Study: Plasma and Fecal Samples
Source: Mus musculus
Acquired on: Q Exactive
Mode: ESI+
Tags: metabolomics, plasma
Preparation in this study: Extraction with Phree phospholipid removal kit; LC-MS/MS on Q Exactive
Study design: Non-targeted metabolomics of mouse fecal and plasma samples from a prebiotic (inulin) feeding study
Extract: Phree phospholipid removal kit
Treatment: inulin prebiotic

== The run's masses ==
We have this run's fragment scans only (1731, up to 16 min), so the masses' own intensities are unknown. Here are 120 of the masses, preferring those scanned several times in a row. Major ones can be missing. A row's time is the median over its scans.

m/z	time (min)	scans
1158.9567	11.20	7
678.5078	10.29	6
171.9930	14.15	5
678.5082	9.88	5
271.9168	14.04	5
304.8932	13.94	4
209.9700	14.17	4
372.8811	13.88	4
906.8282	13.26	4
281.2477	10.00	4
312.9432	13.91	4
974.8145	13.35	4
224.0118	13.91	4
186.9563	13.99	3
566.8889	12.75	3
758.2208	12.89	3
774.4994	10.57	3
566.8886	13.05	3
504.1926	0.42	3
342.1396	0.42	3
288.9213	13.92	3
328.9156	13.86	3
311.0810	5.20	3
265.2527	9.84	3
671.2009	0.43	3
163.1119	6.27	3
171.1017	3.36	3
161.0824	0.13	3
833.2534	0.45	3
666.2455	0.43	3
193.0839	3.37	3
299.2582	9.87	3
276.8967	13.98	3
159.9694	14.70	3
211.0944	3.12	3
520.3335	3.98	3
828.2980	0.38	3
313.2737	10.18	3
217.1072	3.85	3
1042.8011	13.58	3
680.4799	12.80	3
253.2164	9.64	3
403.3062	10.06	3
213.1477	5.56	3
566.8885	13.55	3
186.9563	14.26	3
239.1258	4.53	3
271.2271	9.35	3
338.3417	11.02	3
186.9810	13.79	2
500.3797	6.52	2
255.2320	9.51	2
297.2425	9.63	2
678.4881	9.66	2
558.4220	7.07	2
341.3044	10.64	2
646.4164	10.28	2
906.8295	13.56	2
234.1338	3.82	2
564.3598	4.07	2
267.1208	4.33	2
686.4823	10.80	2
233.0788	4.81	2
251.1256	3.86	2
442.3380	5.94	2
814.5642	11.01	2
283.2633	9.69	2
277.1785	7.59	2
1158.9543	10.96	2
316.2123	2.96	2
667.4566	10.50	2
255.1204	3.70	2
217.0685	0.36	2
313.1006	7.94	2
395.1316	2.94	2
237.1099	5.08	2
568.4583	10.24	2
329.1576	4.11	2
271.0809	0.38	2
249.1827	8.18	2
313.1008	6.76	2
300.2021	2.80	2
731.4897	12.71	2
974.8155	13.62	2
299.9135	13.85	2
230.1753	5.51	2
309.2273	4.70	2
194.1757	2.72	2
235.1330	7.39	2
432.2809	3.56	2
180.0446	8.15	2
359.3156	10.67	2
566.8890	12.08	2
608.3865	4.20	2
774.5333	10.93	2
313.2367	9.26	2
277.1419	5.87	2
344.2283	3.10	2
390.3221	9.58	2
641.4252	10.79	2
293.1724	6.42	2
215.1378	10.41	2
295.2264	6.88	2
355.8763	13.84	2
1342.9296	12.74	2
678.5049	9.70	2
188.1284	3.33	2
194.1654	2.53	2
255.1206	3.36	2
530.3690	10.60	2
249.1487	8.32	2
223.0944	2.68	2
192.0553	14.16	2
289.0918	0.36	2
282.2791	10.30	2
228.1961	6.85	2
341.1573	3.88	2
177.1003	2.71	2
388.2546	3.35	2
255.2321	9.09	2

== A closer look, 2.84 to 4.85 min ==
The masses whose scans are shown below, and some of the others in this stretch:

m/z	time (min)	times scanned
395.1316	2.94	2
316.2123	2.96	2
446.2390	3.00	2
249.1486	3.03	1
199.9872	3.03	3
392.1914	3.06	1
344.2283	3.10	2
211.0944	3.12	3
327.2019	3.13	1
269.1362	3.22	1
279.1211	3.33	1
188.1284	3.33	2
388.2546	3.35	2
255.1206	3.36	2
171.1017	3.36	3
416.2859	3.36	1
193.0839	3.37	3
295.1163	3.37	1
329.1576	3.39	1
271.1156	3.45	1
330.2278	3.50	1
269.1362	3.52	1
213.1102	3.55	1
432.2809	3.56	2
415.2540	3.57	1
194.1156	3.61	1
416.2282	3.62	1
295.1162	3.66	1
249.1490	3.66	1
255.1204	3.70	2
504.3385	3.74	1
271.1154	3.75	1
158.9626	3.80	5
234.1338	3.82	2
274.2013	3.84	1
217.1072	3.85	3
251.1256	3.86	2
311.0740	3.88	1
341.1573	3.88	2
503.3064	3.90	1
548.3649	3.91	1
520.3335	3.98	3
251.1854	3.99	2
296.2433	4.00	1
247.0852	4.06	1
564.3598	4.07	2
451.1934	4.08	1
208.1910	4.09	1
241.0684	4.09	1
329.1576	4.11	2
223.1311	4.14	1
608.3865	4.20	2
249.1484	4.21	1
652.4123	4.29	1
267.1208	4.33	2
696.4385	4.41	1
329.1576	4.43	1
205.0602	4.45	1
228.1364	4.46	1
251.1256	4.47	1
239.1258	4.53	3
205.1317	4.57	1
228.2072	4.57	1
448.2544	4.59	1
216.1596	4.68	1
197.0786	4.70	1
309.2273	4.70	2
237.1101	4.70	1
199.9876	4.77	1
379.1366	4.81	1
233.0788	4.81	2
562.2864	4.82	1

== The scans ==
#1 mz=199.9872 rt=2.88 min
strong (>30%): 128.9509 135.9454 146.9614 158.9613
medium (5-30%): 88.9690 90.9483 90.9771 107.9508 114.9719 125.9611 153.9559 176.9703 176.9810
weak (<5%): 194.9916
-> Reads as inorganic or metal-containing ion.

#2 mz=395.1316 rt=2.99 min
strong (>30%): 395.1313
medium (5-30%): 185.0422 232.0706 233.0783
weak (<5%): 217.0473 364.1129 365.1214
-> [M+Na]+, C17H24O9, C1(Oc2c(OC)cc(C=CCO)cc2OC)OC(CO)C(O)C(O)C1O, Syringin [level 2] A positional isomer or stereoisomer could give the same spectrum. Belongs to Organic oxygen compounds / Organooxygen compounds.
Peaks: 395.1313 precursor | 365.1214 C16H22NaO8+ (CH2O lost) | 364.1129 C16H21NaO8+• | 233.0783 C11H14NaO4+ | 232.0706 C11H13NaO4+• | 217.0473 C10H10NaO4+ | 185.0422 C6H10NaO5+

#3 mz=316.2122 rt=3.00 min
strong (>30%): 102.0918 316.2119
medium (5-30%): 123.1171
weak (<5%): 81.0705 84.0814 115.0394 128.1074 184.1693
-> C16H30NO5+; most likely C16H29NO5 as [M+H]+. No structure assigned. Likely class: Fatty Acyls.
Peaks: 316.2119 precursor | 123.1171 C9H15+ | 102.0918 C5H12NO+ | 81.0705 C6H9+
Chance of each structure for C16H29NO5 [M+H]+: 0.11 COC(=O)CCC(=O)OCCN1C(C)(C)CC(O)CC1(C)C | 0.03 CC1(C)CC(OC(=O)CCCC(=O)O)CC(C)(C)N1CCO (in silico) | 0.03 COC(=O)CCC(=O)OC1CC(C)(C)N(CCO)C(C)(C)C1 (in silico) | 0.83 other

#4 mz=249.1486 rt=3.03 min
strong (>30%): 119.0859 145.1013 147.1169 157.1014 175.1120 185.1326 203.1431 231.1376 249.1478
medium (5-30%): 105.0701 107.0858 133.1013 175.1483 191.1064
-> The ion is C15H21O3+. Likely class: Prenol lipids.
Peaks: 249.1478 precursor | 231.1376 C15H19O2+ (H2O lost) | 203.1431 C14H19O+ (CH2O2 lost) | 191.1064 C12H15O2+ (C3H6O lost) | 185.1326 C14H17+ (CH2O2 + H2O lost) | 175.1483 C13H19+ (C2H2O3 lost) | 175.1120 C12H15O+ (C3H6O2 lost) | 157.1014 C12H13+ (C3H8O3 lost) | 147.1169 C11H15+ | 145.1013 C11H13+ | 133.1013 C10H13+ | 119.0859 C9H11+ | 107.0858 C8H11+ | 105.0701 C8H9+

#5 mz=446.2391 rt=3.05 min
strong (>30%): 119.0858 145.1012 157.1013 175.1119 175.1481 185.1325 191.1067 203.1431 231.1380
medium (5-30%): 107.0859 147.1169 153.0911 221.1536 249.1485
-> C21H36NO9+; most likely C21H32O9 as [M+NH4]+. No structure assigned. Likely class: Prenol lipids.
Peaks: 249.1485 C15H21O3+ | 231.1380 C15H19O2+ | 221.1536 C14H21O2+ | 203.1431 C14H19O+ | 191.1067 C12H15O2+ | 185.1325 C14H17+ | 175.1481 C13H19+ | 175.1119 C12H15O+ | 157.1013 C12H13+ | 153.0911 C9H13O2+ | 147.1169 C11H15+ | 145.1012 C11H13+ | 119.0858 C9H11+ | 107.0859 C8H11+

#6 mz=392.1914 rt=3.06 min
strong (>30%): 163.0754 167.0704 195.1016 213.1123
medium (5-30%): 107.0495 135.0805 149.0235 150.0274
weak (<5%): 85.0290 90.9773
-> [M+NH4]+ of C17H26O9; a weak lead is Dihydrosyringin, COc1cc(CCCO)cc(OC)c1OC1OC(CO)C(O)C(O)C1O or something close to it. Likely class: Organooxygen compounds.
Peaks: 213.1123 C11H17O4+ | 195.1016 C11H15O3+ | 167.0704 C9H11O3+ | 163.0754 C10H11O2+ | 149.0235 C8H5O3+ | 135.0805 C9H11O+ | 107.0495 C7H7O+

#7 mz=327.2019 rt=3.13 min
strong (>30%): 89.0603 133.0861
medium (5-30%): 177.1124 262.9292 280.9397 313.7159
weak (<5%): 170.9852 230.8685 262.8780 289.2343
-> heptaethylene glycol, OCCOCCOCCOCCOCCOCCOCCO; C14H30O8, [M+H]+. No standard was run. Likely class: Organooxygen compounds.
Peaks: 177.1124 C8H17O4+ (piece *CCOCCOCCOCCO) | 133.0861 C6H13O3+ (piece *CCOCCOCCO) | 89.0603 C4H9O2+ (piece *CCOCCO)
Chance of each structure for C14H30O8 [M+H]+: 0.95 heptaethylene glycol, OCCOCCOCCOCCOCCOCCOCCO | 0.05 other

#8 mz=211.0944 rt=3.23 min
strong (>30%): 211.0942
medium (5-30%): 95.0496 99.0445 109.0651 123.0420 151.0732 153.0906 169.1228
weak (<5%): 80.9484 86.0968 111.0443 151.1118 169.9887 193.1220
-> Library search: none. No confident formula. Precursor loses C2H4O2 to 151.0732. Fragments with one fitting formula: 99.0445 C5H7O2+.

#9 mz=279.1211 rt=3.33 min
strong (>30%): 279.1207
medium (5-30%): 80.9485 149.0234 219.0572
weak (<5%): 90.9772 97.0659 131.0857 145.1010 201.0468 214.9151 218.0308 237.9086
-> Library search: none. No confident formula. Fragments with one fitting formula: 145.1010 C11H13+, 131.0857 C10H11+.

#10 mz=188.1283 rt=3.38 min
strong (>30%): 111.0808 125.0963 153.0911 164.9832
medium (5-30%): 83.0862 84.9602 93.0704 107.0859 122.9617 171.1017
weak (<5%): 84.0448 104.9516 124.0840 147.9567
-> C9H18NO3+; most likely C9H14O3 as [M+NH4]+. No structure assigned.
Peaks: 171.1017 C9H15O3+ (NH3 lost) | 153.0911 C9H13O2+ (H2O + NH3 lost) | 125.0963 C8H13O+ (CH5NO2 lost) | 111.0808 C7H11O+ (C2H7NO2 lost) | 107.0859 C8H11+ | 93.0704 C7H9+ | 83.0862 C6H11+

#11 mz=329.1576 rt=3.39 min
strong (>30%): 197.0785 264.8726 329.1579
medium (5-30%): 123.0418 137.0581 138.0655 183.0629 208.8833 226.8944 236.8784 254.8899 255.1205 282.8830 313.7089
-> Tentative composition C15H22N4NaO3+. This ion alone may not settle the call.

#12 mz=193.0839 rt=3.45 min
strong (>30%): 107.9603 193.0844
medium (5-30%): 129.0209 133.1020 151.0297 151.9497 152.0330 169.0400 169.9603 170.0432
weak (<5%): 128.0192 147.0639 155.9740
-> Appears at about the same time as scan 10, and together they fit one molecule, C9H14O3, as [M+NH4]+ there and [M+Na]+ here. So this ion is probably C9H14NaO3+.

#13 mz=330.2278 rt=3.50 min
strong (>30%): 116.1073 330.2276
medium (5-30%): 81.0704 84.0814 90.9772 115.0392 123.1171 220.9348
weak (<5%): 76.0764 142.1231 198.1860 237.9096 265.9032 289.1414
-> C17H32NO5+; most likely C17H31NO5 as [M+H]+. No structure assigned. Likely class: Fatty Acyls.
Peaks: 330.2276 precursor | 142.1231 C8H16NO+ | 123.1171 C9H15+ | 116.1073 C6H14NO+ | 115.0392 C5H7O3+ | 84.0814 C5H10N+ | 81.0704 C6H9+ | 76.0764 C3H10NO+
Chance of each structure for C17H31NO5 [M+H]+: 0.09 COCCN1C(C)(C)CC(OC(=O)CCCC(=O)O)CC1(C)C (in silico) | 0.06 COCCN1C(C)(C)CC(OC(=O)CCC(=O)OC)CC1(C)C (in silico) | 0.85 other

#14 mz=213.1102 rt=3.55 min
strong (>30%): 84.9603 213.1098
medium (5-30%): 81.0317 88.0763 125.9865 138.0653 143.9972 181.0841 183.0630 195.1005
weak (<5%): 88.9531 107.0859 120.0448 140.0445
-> Tentative composition C9H18NaO4+. This spectrum alone may not be enough to confirm it.

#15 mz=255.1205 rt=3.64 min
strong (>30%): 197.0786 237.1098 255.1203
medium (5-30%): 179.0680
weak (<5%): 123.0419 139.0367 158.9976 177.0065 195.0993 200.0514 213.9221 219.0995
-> C11H20NaO5+; most likely C11H20O5 as [M+Na]+. No structure assigned.
Peaks: 255.1203 precursor | 237.1098 C11H18NaO4+ (H2O lost) | 197.0786 C8H14NaO4+ (C3H6O lost) | 179.0680 C8H12NaO3+ (C3H8O2 lost) | 139.0367 C5H8NaO3+

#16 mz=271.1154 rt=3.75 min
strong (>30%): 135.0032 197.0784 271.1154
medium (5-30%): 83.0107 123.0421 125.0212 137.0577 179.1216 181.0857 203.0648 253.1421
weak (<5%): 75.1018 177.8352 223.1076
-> C11H20NaO6+; most likely C11H20O6 as [M+Na]+. No structure assigned. This ion alone may not settle the call.
Peaks: 271.1154 precursor | 197.0784 C8H14NaO4+ (C3H6O2 lost) | 181.0857 C10H13O3+ | 137.0577 C6H10NaO2+ | 125.0212 C4H6NaO3+ | 123.0421 C5H8NaO2+ | 83.0107 C2H4NaO2+

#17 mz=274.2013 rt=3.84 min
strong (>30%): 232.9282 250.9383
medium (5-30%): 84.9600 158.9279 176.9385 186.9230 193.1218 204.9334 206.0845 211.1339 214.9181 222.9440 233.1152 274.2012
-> The ion is C14H28NO4+. A better scan would help confirm this. Much of the strong signal is not assigned to this ion.

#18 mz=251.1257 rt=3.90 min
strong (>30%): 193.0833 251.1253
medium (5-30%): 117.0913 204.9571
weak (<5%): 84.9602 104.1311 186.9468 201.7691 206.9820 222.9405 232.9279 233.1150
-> Tentative composition C12H20NaO4+. A better scan would help confirm this.
Peaks: 251.1253 precursor | 233.1150 C12H18NaO3+ (H2O lost) | 193.0833 C9H14NaO3+ (C3H6O lost) | 117.0913 C6H13O2+

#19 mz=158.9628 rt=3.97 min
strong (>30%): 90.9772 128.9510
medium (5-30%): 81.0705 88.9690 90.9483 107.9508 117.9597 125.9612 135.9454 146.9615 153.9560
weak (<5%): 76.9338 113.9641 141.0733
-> Reads as salt cluster ion.

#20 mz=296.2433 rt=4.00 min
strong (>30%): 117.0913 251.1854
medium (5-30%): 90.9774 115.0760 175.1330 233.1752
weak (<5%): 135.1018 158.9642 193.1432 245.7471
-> [M+NH4]+ of C14H30O5; best candidate, uncertain: CCOCC(C)OCC(C)OCC(C)OCC(C)O. Likely class: Organooxygen compounds.
Peaks: 251.1854 C12H27O5+ (C2H7N lost) | 233.1752 C12H25O4+ | 117.0913 C6H13O2+ | 115.0760 C6H11O2+
Chance of each structure for C14H30O5 [M+NH4]+: 0.62 CCOCC(C)OCC(C)OCC(C)OCC(C)O | 0.06 2-[2-[2-(2-ethoxypropoxy)propoxy]propoxy]propan-1-ol, CCOC(C)COC(C)COC(C)COC(C)CO | 0.32 other

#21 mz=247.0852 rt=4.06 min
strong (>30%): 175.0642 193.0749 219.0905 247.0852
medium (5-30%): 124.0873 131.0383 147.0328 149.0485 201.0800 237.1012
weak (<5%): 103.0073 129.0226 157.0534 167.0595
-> Reads as calcium adduct ion (CaC9H19O5+).

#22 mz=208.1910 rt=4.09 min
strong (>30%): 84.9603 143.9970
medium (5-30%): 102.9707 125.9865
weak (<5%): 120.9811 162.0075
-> Tentative composition C10H26NO3+. This spectrum alone may not be enough to confirm it. Much of the strong signal is not assigned to this ion.

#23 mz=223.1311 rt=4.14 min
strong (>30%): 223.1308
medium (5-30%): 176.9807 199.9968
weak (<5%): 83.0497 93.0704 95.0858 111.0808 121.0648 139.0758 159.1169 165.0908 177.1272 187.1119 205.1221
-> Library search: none. No confident formula. Fragments with one fitting formula: 159.1169 C12H15+, 121.0648 C8H9O+, 111.0808 C7H11O+, 95.0858 C7H11+, 83.0497 C5H7O+.

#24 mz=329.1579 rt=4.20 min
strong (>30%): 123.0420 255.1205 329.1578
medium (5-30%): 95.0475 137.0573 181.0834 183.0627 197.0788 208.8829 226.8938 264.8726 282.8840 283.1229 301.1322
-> C14H26NaO7+; most likely C14H26O7 as [M+Na]+. No structure assigned.
Peaks: 329.1578 precursor | 255.1205 C11H20NaO5+ (C3H6O2 lost) | 197.0788 C8H14NaO4+ | 183.0627 C7H12NaO4+ | 181.0834 C8H14NaO3+ | 137.0573 C6H10NaO2+ | 123.0420 C5H8NaO2+ | 95.0475 C4H8NaO+

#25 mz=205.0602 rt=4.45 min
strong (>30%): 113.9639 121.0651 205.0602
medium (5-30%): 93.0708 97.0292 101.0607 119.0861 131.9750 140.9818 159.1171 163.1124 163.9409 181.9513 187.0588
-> The ion is C6H15NaO4P+. This ion alone may not settle the call.

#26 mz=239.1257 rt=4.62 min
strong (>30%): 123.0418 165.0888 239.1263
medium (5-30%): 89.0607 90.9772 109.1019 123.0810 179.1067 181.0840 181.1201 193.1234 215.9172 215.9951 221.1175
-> C11H20NaO4+; most likely C11H20O4 as [M+Na]+. No structure assigned.
Peaks: 239.1263 precursor | 181.1201 C9H18NaO2+ (C2H2O2 lost) | 181.0840 C8H14NaO3+ (C3H6O lost) | 179.1067 C11H15O2+ | 165.0888 C8H14NaO2+ (C3H6O2 lost) | 123.0810 C8H11O+ | 123.0418 C5H8NaO2+ | 109.1019 C8H13+ | 89.0607 C4H9O2+

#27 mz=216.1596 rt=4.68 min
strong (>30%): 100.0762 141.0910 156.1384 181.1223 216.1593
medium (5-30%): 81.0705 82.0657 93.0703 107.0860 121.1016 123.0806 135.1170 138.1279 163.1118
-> The ion is C11H22NO3+.
Peaks: 216.1593 precursor | 181.1223 C11H17O2+ (H2O + NH3 lost) | 163.1118 C11H15O+ (2 H2O + NH3 lost) | 156.1384 C9H18NO+ (C2H4O2 lost) | 141.0910 C8H13O2+ (C3H9NO lost) | 138.1279 C9H16N+ (C2H6O3 lost) | 135.1170 C10H15+ | 123.0806 C8H11O+ | 121.1016 C9H13+ | 107.0860 C8H11+ | 100.0762 C5H10NO+ | 93.0703 C7H9+ | 82.0657 C5H8N+ | 81.0705 C6H9+

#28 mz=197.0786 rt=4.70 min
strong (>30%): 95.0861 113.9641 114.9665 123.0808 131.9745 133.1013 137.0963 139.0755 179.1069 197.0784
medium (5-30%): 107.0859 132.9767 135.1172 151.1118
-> Tentative composition C8H14NaO4+. A better scan would help confirm this. Much of the strong signal is not assigned to this ion.

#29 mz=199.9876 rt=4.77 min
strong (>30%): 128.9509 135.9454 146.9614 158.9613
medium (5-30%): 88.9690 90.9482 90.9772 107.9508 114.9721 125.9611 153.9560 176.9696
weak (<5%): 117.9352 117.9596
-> Reads as inorganic or metal-containing ion.

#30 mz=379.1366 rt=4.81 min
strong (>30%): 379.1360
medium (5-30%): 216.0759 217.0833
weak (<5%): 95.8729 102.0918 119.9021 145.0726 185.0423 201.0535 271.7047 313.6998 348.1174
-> C17H24NaO8+; most likely C17H24O8 as [M+Na]+. No structure assigned. Likely class: Organooxygen compounds.
Peaks: 379.1360 precursor | 217.0833 C11H14NaO3+ | 216.0759 C11H13NaO3+• | 201.0535 C10H10NaO3+ | 185.0423 C6H10NaO5+
Chance of each structure for C17H24O8 [M+Na]+: 0.44 Acantrifoside E, CC=Cc1cc(OC)c(OC2OC(CO)C(O)C(O)C2O)c(OC)c1 | 0.56 other

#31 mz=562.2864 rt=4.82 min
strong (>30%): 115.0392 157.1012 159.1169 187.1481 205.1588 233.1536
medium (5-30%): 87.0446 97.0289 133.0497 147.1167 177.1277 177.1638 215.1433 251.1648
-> C26H44NO12+; most likely C26H40O12 as [M+NH4]+. No structure assigned.
Peaks: 251.1648 C15H23O3+ | 233.1536 C15H21O2+ | 215.1433 C15H19O+ | 205.1588 C14H21O+ | 187.1481 C14H19+ | 177.1638 C13H21+ | 177.1277 C12H17O+ | 159.1169 C12H15+ | 157.1012 C12H13+ | 147.1167 C11H15+ | 133.0497 C5H9O4+ | 115.0392 C5H7O3+ | 97.0289 C5H5O2+ | 87.0446 C4H7O2+
Chance of each structure for C26H40O12 [M+NH4]+: 0.40 CC1=CCCC(COC2OC(COC3OCC(O)(CO)C3O)C(O)C(O)C2O)=CC2OC(=O)C(C)C2CC1 | 0.60 other

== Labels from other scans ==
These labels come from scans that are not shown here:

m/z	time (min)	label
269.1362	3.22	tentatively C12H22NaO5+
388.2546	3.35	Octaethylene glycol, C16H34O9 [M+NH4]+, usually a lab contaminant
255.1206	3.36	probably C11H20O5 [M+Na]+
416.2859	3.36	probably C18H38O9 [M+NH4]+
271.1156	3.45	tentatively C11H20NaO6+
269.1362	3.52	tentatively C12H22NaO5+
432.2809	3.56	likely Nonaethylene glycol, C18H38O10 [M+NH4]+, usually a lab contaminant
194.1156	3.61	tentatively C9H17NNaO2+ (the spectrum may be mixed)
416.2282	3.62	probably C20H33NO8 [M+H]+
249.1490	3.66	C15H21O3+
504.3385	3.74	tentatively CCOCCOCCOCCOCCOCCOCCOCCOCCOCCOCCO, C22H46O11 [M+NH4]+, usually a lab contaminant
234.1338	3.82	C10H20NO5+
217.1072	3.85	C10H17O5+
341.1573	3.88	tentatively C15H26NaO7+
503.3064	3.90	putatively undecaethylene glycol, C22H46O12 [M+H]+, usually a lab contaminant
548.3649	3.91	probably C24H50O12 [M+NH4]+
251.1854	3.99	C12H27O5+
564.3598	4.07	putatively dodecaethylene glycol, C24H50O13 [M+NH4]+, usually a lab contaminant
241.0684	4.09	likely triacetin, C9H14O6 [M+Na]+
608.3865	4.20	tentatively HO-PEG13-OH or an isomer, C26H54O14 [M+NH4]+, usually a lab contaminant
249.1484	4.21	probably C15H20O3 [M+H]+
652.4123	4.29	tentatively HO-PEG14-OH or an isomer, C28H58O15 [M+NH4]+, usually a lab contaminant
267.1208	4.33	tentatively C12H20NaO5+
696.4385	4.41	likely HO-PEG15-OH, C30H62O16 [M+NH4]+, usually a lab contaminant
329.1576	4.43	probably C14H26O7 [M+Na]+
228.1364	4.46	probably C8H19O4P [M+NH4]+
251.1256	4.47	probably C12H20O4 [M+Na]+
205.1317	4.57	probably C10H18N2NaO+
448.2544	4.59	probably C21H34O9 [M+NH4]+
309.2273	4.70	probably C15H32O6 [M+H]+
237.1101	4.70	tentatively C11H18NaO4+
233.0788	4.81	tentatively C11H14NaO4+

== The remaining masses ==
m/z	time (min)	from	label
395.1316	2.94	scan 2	putatively Syringin or an isomer, C17H24O9 [M+Na]+
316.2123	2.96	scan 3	probably C16H29NO5 [M+H]+
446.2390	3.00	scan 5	probably C21H32O9 [M+NH4]+
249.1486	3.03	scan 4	C15H21O3+
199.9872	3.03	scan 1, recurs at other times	probably an inorganic or metal-containing ion (perhaps background, or a peak's tail)
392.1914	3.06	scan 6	tentatively Dihydrosyringin or an isomer, C17H26O9 [M+NH4]+
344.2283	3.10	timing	probably [M+NH4]+ of the molecule that gives 327.2019 (heptaethylene glycol), usually a lab contaminant
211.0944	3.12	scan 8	no label
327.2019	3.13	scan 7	heptaethylene glycol, C14H30O8 [M+H]+, usually a lab contaminant
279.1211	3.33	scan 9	no label
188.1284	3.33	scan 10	probably C9H14O3 [M+NH4]+
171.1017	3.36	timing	probably [M+H]+ of the molecule that gives 188.1284 (C9H14O3)
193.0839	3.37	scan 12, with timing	probably [M+Na]+ of the molecule that gives 188.1284 (C9H14O3)
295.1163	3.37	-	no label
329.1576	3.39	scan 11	tentatively C15H22N4NaO3+
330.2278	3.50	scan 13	probably C17H31NO5 [M+H]+
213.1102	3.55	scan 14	tentatively C9H18NaO4+
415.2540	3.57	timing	probably [M+H]+ of the molecule that gives 432.2809 (likely Nonaethylene glycol), usually a lab contaminant
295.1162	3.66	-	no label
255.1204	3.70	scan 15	probably C11H20O5 [M+Na]+
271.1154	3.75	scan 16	probably C11H20O6 [M+Na]+
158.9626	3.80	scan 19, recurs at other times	probably a salt cluster ion (perhaps background, or a peak's tail)
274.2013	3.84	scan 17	probably C14H28NO4+ (the spectrum may be mixed)
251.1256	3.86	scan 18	tentatively C12H20NaO4+
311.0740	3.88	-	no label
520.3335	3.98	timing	probably [M+NH4]+ of the molecule that gives 503.3064 (putatively undecaethylene glycol), usually a lab contaminant
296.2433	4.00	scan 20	tentatively CCOCC(C)OCC(C)OCC(C)OCC(C)O, C14H30O5 [M+NH4]+, usually a lab contaminant
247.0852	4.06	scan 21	probably a calcium adduct ion
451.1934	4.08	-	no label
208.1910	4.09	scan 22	tentatively C10H26NO3+ (the spectrum may be mixed)
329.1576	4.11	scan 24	probably C14H26O7 [M+Na]+
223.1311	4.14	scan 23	no label
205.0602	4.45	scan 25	probably C6H15NaO4P+
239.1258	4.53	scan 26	probably C11H20O4 [M+Na]+
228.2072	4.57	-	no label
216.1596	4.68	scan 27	C11H22NO3+
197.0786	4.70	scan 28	tentatively C8H14NaO4+ (the spectrum may be mixed)
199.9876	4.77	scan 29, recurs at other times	probably an inorganic or metal-containing ion (perhaps background, or a peak's tail)
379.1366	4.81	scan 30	probably C17H24O8 [M+Na]+
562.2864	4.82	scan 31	probably C26H40O12 [M+NH4]+

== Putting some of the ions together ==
- At 3.13 min, 2 masses probably come from one molecule, heptaethylene glycol (C14H30O8), usually a lab contaminant: 327.2019 [M+H]+ and 344.2283 [M+NH4]+.
- At 3.33 min, 3 masses probably come from one molecule, C9H14O3: 188.1284 [M+NH4]+, 171.1017 [M+H]+ and 193.0839 [M+Na]+.
- At 3.56 min, 2 masses probably come from one molecule, likely Nonaethylene glycol (C18H38O10), usually a lab contaminant: 432.2809 [M+NH4]+ and 415.2540 [M+H]+.
- At 3.90 min, 2 masses probably come from one molecule, putatively undecaethylene glycol (C22H46O12), usually a lab contaminant: 503.3064 [M+H]+ and 520.3335 [M+NH4]+.